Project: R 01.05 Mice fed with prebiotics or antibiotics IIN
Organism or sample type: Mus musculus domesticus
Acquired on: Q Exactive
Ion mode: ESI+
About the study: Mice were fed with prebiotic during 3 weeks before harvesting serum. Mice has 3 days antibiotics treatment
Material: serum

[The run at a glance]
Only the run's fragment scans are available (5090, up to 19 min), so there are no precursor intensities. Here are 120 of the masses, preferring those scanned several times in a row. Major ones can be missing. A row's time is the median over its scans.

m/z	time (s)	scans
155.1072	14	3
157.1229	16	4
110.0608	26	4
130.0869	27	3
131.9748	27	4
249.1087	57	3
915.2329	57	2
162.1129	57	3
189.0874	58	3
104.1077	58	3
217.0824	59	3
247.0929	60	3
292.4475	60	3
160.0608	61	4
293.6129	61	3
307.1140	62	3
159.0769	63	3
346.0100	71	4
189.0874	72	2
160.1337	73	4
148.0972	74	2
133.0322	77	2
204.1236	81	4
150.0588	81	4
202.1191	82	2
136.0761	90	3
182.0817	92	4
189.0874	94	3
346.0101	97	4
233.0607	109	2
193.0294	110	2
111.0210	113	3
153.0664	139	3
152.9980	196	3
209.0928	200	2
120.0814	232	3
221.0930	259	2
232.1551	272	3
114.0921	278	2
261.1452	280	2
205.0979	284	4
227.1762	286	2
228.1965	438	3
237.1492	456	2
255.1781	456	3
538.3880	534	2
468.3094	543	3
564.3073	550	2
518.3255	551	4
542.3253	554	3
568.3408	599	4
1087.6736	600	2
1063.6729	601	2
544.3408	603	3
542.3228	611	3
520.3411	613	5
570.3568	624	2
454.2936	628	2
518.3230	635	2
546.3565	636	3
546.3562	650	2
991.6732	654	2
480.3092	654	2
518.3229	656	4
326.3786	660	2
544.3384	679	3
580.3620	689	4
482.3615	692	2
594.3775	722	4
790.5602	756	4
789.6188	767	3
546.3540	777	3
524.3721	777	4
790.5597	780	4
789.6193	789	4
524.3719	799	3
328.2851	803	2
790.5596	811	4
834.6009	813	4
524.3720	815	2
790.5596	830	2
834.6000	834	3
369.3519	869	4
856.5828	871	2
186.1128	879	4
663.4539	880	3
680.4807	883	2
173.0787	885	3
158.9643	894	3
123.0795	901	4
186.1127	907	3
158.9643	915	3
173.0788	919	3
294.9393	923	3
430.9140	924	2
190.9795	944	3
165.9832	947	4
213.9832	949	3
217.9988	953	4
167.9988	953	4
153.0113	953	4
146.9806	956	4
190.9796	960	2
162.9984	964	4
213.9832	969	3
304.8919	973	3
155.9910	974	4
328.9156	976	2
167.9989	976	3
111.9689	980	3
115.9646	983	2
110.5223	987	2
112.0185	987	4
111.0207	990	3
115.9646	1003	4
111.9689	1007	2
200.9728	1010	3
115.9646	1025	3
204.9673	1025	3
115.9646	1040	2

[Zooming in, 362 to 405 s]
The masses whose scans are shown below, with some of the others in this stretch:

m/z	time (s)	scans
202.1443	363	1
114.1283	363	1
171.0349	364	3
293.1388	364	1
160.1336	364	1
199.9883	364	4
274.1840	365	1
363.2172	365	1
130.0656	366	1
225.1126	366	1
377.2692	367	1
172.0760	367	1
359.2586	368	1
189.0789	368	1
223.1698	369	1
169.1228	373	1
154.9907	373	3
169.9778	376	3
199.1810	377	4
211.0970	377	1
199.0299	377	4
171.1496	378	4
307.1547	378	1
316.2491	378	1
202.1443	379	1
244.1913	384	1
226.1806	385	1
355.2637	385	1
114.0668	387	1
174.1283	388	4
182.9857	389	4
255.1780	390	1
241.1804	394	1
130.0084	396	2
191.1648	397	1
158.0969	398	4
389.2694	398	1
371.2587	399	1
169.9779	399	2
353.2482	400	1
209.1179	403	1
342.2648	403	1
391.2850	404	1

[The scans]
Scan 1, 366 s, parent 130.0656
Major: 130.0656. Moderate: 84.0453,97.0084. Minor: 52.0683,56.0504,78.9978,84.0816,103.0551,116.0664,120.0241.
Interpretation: Best ion formula, uncertain: C9H8N+. Possibly formed in the source.

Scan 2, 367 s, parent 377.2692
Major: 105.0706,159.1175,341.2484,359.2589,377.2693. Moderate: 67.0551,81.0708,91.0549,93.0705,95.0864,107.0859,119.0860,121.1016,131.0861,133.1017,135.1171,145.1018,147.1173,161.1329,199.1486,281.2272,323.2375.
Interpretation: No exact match. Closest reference: cholic acid, CC(CCC(=O)O)C1CCC2C3C(O)CC4CC(O)CCC4(C)C3CC(O)C12C ([M+H-H2O]+ 391.2843), shifted by -14.0157 (-CH2). Ion formula C23H37O4+. Treat the relationship as a lead only.
Peaks: 377.2693 = C23H37O4+ precursor; 359.2589 = C23H35O3+ (loss of H2O); 341.2484 = C23H33O2+ (loss of 2 H2O); 199.1486 = C15H19+ (loss of C8H18O4); 161.1329 = C12H17+; 159.1175 = C12H15+; 147.1173 = C11H15+; 145.1018 = C11H13+; 135.1171 = C10H15+; 133.1017 = C10H13+; 131.0861 = C10H11+; 121.1016 = C9H13+; 119.0860 = C9H11+; 107.0859 = C8H11+; 105.0706 = C8H9+; 95.0864 = C7H11+; 93.0705 = C7H9+; 91.0549 = C7H7+; 81.0708 = C6H9+; 67.0551 = C5H7+

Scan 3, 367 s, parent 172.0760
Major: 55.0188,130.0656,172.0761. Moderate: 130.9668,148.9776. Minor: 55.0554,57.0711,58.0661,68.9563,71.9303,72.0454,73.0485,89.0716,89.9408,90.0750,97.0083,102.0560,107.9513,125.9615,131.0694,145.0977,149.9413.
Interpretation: [M+H-H2O]+ of C11H11NO2; best candidate, uncertain: Indole-3-propionic acid, O=C(O)CCc1c[nH]c2ccccc12. (p = 0.55).
Ranked candidates for C11H11NO2 [M+H-H2O]+: Indole-3-propionic acid, O=C(O)CCc1c[nH]c2ccccc12, p=55%; not listed, p=45%
Peaks: 172.0761 = C11H10NO+ precursor; 130.0656 = C9H8N+ (loss of C2H2O); 55.0188 = C3H3O+ (loss of C8H7N)

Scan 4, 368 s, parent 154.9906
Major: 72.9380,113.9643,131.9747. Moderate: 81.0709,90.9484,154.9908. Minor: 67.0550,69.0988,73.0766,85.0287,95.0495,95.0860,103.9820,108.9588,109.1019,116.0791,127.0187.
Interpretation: Reads as inorganic or metal-containing ion. (p = 0.80)

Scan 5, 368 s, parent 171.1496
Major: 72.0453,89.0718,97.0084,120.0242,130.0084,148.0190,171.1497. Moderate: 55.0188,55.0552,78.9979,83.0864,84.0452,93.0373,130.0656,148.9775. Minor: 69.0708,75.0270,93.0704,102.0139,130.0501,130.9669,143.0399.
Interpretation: C9H19N2O+; most likely C9H18N2O as [M+H]+. No structure assigned.

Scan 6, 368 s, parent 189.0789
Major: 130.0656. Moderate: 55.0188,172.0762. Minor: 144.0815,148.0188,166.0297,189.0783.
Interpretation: Fragments with one fitting formula: 130.0656 C9H8N+, 55.0188 C3H3O+. Often a marker: 130.0656 (indole methylene); isomers are possible.

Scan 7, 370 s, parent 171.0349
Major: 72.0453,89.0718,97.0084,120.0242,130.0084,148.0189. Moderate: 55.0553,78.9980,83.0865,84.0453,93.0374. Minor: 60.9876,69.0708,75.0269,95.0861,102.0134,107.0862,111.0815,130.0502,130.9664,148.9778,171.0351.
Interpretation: Fragments with one fitting formula: 84.0453 C4H6NO+, 55.0553 C4H7+.

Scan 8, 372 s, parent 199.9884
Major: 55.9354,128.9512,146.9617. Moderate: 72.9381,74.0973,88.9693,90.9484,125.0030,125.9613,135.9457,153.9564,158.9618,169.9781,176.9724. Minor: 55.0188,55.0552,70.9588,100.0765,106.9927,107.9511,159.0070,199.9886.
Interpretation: Reads as inorganic or metal-containing ion. (p = 0.80)

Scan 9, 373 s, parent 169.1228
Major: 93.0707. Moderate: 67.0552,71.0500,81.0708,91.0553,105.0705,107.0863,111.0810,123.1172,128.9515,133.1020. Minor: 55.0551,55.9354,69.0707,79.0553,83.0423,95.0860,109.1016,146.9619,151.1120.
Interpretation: C10H17O2+; most likely C10H16O2 as [M+H]+. No structure assigned. (p = 0.89).
Peaks: 151.1120 = C10H15O+ (loss of H2O); 133.1020 = C10H13+ (loss of 2 H2O); 123.1172 = C9H15+ (loss of CH2O2); 111.0810 = C7H11O+ (loss of C3H6O); 109.1016 = C8H13+ (loss of C2H4O2); 107.0863 = C8H11+ (loss of C2H6O2); 105.0705 = C8H9+; 95.0860 = C7H11+ (loss of C3H6O2); 93.0707 = C7H9+ (loss of C3H8O2); 91.0553 = C7H7+; 81.0708 = C6H9+ (loss of C4H8O2); 79.0553 = C6H7+ (loss of C4H10O2); 71.0500 = C4H7O+ (loss of C6H10O); 69.0707 = C5H9+ (loss of C5H8O2); 67.0552 = C5H7+ (loss of C5H10O2); 55.0551 = C4H7+ (loss of C6H10O2)

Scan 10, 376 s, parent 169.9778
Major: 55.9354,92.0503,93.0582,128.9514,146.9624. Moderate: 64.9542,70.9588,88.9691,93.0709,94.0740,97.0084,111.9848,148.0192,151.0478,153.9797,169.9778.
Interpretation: Reads as inorganic or metal-containing ion. (p = 0.80)

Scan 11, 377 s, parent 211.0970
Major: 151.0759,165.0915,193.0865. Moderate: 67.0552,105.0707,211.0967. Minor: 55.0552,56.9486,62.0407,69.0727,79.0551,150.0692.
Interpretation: Tentatively 3-(3,5-dimethoxyphenyl)propanoic acid, COc1cc(CCC(=O)O)cc(OC)c1 or a related isomer (C11H14O4, [M+H]+). (p = 0.50). Likely class: Phenylpropanoic acids.
Ranked candidates for C11H14O4 [M+H]+: 3-(3,5-dimethoxyphenyl)propanoic acid, COc1cc(CCC(=O)O)cc(OC)c1, p=38%; not listed, p=62%
Peaks: 211.0967 = C11H15O4+ precursor; 193.0865 = C11H13O3+ (loss of H2O); 165.0915 = C10H13O2+ (loss of CH2O2); 151.0759 = C9H11O2+ (loss of C2H4O2); 105.0707 = C8H9+ (loss of C3H6O4); 79.0551 = C6H7+ (loss of C5H8O4); 67.0552 = C5H7+ (loss of C6H8O4); 55.0552 = C4H7+ (loss of C7H8O4)

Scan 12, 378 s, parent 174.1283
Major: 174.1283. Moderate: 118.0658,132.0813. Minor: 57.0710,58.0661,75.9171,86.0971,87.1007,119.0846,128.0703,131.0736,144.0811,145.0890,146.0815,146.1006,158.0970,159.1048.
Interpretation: Likely 2,2,4-Trimethyl-1,2-dihydroquinoline, CC1=CC(C)(C)Nc2ccccc21 (C12H15N, [M+H]+). (p = 0.79).
Ranked candidates for C12H15N [M+H]+: 2,2,4-Trimethyl-1,2-dihydroquinoline, CC1=CC(C)(C)Nc2ccccc21, p=79%; not listed, p=21%
Peaks: 174.1283 = C12H16N+ precursor; 159.1048 = C11H13N+•; 158.0970 = C11H12N+ (loss of CH4); 145.0890 = C10H11N+•; 144.0811 = C10H10N+ (loss of C2H6); 132.0813 = C9H10N+ (loss of C3H6); 131.0736 = C9H9N+•; 118.0658 = C8H8N+ (loss of C4H8); 86.0971 = C5H12N+ (loss of C7H4); 58.0661 = C3H8N+ (loss of C9H8); 57.0710 = C4H9+ (loss of C8H7N)

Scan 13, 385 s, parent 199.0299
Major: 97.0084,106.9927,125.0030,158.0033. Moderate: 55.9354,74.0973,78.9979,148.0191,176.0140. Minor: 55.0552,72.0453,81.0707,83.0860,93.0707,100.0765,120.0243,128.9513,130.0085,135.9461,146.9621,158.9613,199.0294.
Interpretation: No annotation.

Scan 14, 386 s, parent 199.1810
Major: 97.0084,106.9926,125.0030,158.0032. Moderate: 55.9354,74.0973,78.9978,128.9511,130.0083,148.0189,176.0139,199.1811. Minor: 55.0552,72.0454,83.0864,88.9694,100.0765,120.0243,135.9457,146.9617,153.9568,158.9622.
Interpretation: Best ion formula, uncertain: C11H23N2O+. Much of the strong signal is not assigned to this ion.

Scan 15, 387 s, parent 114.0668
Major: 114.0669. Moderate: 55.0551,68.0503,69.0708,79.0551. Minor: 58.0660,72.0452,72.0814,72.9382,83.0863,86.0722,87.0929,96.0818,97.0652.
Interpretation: The ion is C4H8N3O+.

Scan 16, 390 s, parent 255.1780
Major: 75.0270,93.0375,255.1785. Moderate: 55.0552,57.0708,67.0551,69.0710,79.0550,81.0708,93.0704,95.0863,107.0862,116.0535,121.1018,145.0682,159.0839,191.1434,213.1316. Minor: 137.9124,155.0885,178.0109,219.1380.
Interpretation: Precursor loses C3H6 to 213.1316. Fragments with one fitting formula: 121.1018 C9H13+, 107.0862 C8H11+, 95.0863 C7H11+, 93.0704 C7H9+, 81.0708 C6H9+, 79.0550 C6H7+, 69.0710 C5H9+, 67.0551 C5H7+, 57.0708 C4H9+, 55.0552 C4H7+. Formula candidates: C15H27OS+, score 0.50.

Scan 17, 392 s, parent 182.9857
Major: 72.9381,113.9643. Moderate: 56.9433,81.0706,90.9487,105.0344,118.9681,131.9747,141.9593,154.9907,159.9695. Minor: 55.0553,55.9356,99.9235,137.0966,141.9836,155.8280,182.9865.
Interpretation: Reads as inorganic or metal-containing ion. (p = 0.80)

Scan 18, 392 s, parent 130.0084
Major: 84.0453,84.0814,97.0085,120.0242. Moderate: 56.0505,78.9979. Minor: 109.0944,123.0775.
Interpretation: Likely aluminium adduct ion: AlC3H5NO3+. (p = 0.52)

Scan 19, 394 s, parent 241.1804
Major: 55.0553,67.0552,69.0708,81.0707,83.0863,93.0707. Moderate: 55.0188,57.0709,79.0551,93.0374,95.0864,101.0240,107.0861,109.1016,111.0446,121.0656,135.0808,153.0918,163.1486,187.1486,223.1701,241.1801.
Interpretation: Level 3: related to the [M+H]+ ion of 2-(7-hydroxy-6-methyloctyl)-2H-furan-5-one, CC(O)C(C)CCCCCC1C=CC(=O)O1, with +CH2 (+14.0157 Da). Ion C14H25O3+, neutral C14H24O3. The link is tentative.
Peaks: 241.1801 = C14H25O3+ precursor; 223.1701 = C14H23O2+ (loss of H2O); 187.1486 = C14H19+ (loss of 3 H2O); 163.1486 = C12H19+ (loss of C2H6O3); 153.0918 = C9H13O2+ (loss of C5H12O); 121.0656 = C8H9O+; 111.0446 = C6H7O2+ (loss of C8H18O); 109.1016 = C8H13+ (loss of C6H12O3); 107.0861 = C8H11+ (loss of C6H14O3); 95.0864 = C7H11+ (loss of C7H14O3); 93.0707 = C7H9+ (loss of C7H16O3); 83.0863 = C6H11+ (loss of C8H14O3); 81.0707 = C6H9+ (loss of C8H16O3); 79.0551 = C6H7+ (loss of C8H18O3); 69.0708 = C5H9+ (loss of C9H16O3); 67.0552 = C5H7+ (loss of C9H18O3); 57.0709 = C4H9+ (loss of C10H16O3); 55.0553 = C4H7+ (loss of C10H18O3); 55.0188 = C3H3O+ (loss of C11H22O2)

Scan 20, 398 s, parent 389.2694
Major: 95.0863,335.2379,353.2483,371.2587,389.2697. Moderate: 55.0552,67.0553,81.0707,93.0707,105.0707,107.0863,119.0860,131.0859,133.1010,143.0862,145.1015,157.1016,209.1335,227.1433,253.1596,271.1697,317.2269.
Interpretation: C24H37O4+; most likely C24H40O6 as [M+H-2H2O]+. No structure assigned. (p = 0.81). Likely class: Steroids and steroid derivatives.
Ranked candidates: 3beta,7alpha,12alpha-Trihydroxychol-5-en-24-oic Acid, CC(CCC(=O)O)C1CCC2C3C(O)C=C4CC(O)CCC4(C)C3CC(O)C12C as [M+H-H2O]+, p=11%; CC(CCC(=O)O)C1CCC2C3C(O)C(O)C4CC(O)CCC4(C)C3CC(O)C12C as [M+H-2H2O]+, p=5%; CC(CCC(=O)O)C1CCC2C3C(=O)C(O)C4CC(O)CCC4(C)C3CCC12C as [M+H-H2O]+, p=4%; not listed, p=80%
Peaks: 389.2697 = C24H37O4+ precursor; 353.2483 = C24H33O2+ (loss of 2 H2O); 335.2379 = C24H31O+ (loss of 3 H2O); 209.1335 = C16H17+; 157.1016 = C12H13+; 145.1015 = C11H13+; 143.0862 = C11H11+; 131.0859 = C10H11+; 119.0860 = C9H11+; 107.0863 = C8H11+; 105.0707 = C8H9+; 95.0863 = C7H11+; 93.0707 = C7H9+; 81.0707 = C6H9+; 67.0553 = C5H7+; 55.0552 = C4H7+

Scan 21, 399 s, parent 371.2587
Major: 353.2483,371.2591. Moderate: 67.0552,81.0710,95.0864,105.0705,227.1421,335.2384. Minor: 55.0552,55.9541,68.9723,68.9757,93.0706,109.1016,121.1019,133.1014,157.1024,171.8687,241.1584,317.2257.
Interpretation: The ion is C24H35O3+. (p = 0.99).
Peaks: 371.2591 = C24H35O3+ precursor; 353.2483 = C24H33O2+ (loss of H2O); 335.2384 = C24H31O+ (loss of 2 H2O); 157.1024 = C12H13+; 133.1014 = C10H13+; 121.1019 = C9H13+; 109.1016 = C8H13+; 105.0705 = C8H9+; 95.0864 = C7H11+; 93.0706 = C7H9+; 81.0710 = C6H9+; 67.0552 = C5H7+; 55.0552 = C4H7+

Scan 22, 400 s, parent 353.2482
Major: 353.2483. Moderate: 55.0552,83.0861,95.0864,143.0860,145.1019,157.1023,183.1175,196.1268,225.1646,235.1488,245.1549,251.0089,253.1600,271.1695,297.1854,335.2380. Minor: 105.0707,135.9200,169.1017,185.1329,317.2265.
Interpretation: The ion is C24H33O2+. Possibly formed in the source. (p = 0.99).
Peaks: 353.2483 = C24H33O2+ precursor; 335.2380 = C24H31O+ (loss of H2O); 253.1600 = C18H21O+ (loss of C6H12O); 245.1549 = C16H21O2+ (loss of C8H12); 235.1488 = C18H19+ (loss of C6H14O2); 225.1646 = C17H21+ (loss of C7H12O2); 196.1268 = C15H16+•; 185.1329 = C14H17+ (loss of C10H16O2); 183.1175 = C14H15+ (loss of C10H18O2); 169.1017 = C13H13+ (loss of C11H20O2); 157.1023 = C12H13+ (loss of C12H20O2); 145.1019 = C11H13+; 143.0860 = C11H11+; 105.0707 = C8H9+; 95.0864 = C7H11+; 83.0861 = C6H11+; 55.0552 = C4H7+

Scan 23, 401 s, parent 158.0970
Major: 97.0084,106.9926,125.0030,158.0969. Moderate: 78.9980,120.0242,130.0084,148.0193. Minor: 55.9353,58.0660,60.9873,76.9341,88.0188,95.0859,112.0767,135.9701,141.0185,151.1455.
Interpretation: Best ion formula, uncertain: C11H12N+. Possibly formed in the source. Much of the strong signal is not assigned to this ion.

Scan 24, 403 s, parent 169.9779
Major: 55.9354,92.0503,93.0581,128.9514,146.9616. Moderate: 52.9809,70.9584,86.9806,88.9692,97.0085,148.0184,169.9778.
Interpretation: Reads as inorganic or metal-containing ion. (p = 0.80)

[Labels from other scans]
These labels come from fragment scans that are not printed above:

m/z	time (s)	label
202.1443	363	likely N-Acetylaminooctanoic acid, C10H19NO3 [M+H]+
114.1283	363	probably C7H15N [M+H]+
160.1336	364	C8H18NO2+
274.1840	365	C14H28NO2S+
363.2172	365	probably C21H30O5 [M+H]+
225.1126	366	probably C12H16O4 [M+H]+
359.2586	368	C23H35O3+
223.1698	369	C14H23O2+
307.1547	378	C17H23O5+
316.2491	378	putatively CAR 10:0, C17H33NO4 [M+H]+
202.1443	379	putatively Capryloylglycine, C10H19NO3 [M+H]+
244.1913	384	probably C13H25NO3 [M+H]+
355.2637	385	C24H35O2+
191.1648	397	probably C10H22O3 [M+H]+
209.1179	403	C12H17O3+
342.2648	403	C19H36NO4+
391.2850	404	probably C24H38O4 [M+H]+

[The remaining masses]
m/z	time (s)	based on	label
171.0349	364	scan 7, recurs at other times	no label (perhaps background, or a peak's tail)
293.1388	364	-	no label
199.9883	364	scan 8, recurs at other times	probably an inorganic or metal-containing ion (perhaps background, or a peak's tail)
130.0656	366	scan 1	tentatively C9H8N+
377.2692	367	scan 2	C23H37O4+
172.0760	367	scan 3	tentatively Indole-3-propionic acid, C11H11NO2 [M+H-H2O]+
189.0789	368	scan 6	no label
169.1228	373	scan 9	probably C10H16O2 [M+H]+
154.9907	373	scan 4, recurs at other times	probably an inorganic or metal-containing ion (perhaps background, or a peak's tail)
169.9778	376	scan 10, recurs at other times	probably an inorganic or metal-containing ion (perhaps background, or a peak's tail)
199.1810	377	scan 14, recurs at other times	tentatively C11H23N2O+ (the spectrum may be mixed) (perhaps background, or a peak's tail)
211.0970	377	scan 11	tentatively 3-(3,5-dimethoxyphenyl)propanoic acid or an isomer, C11H14O4 [M+H]+
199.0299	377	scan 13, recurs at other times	no label (perhaps background, or a peak's tail)
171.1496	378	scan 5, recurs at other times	probably C9H18N2O [M+H]+ (perhaps background, or a peak's tail)
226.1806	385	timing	probably [M+H-H2O]+ of the molecule that gives 244.1913 (C13H25NO3)
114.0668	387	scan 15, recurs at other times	probably C4H8N3O+ (perhaps background, or a peak's tail)
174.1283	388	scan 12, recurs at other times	likely 2,2,4-Trimethyl-1,2-dihydroquinoline, C12H15N [M+H]+, usually a lab contaminant (perhaps background, or a peak's tail)
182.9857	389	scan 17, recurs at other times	probably an inorganic or metal-containing ion (perhaps background, or a peak's tail)
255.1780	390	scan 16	no label
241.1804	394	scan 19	probably C14H24O3 [M+H]+
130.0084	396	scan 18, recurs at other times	probably an aluminium adduct ion (perhaps background, or a peak's tail)
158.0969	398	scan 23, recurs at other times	tentatively C11H12N+ (the spectrum may be mixed) (perhaps background, or a peak's tail)
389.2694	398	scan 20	probably C24H40O6 [M+H-2H2O]+
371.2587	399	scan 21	C24H35O3+
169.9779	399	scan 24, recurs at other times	probably an inorganic or metal-containing ion (perhaps background, or a peak's tail)
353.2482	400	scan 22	C24H33O2+

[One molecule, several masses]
- At 384 s, 2 masses probably come from one molecule, C13H25NO3: 244.1913 [M+H]+ and 226.1806 [M+H-H2O]+.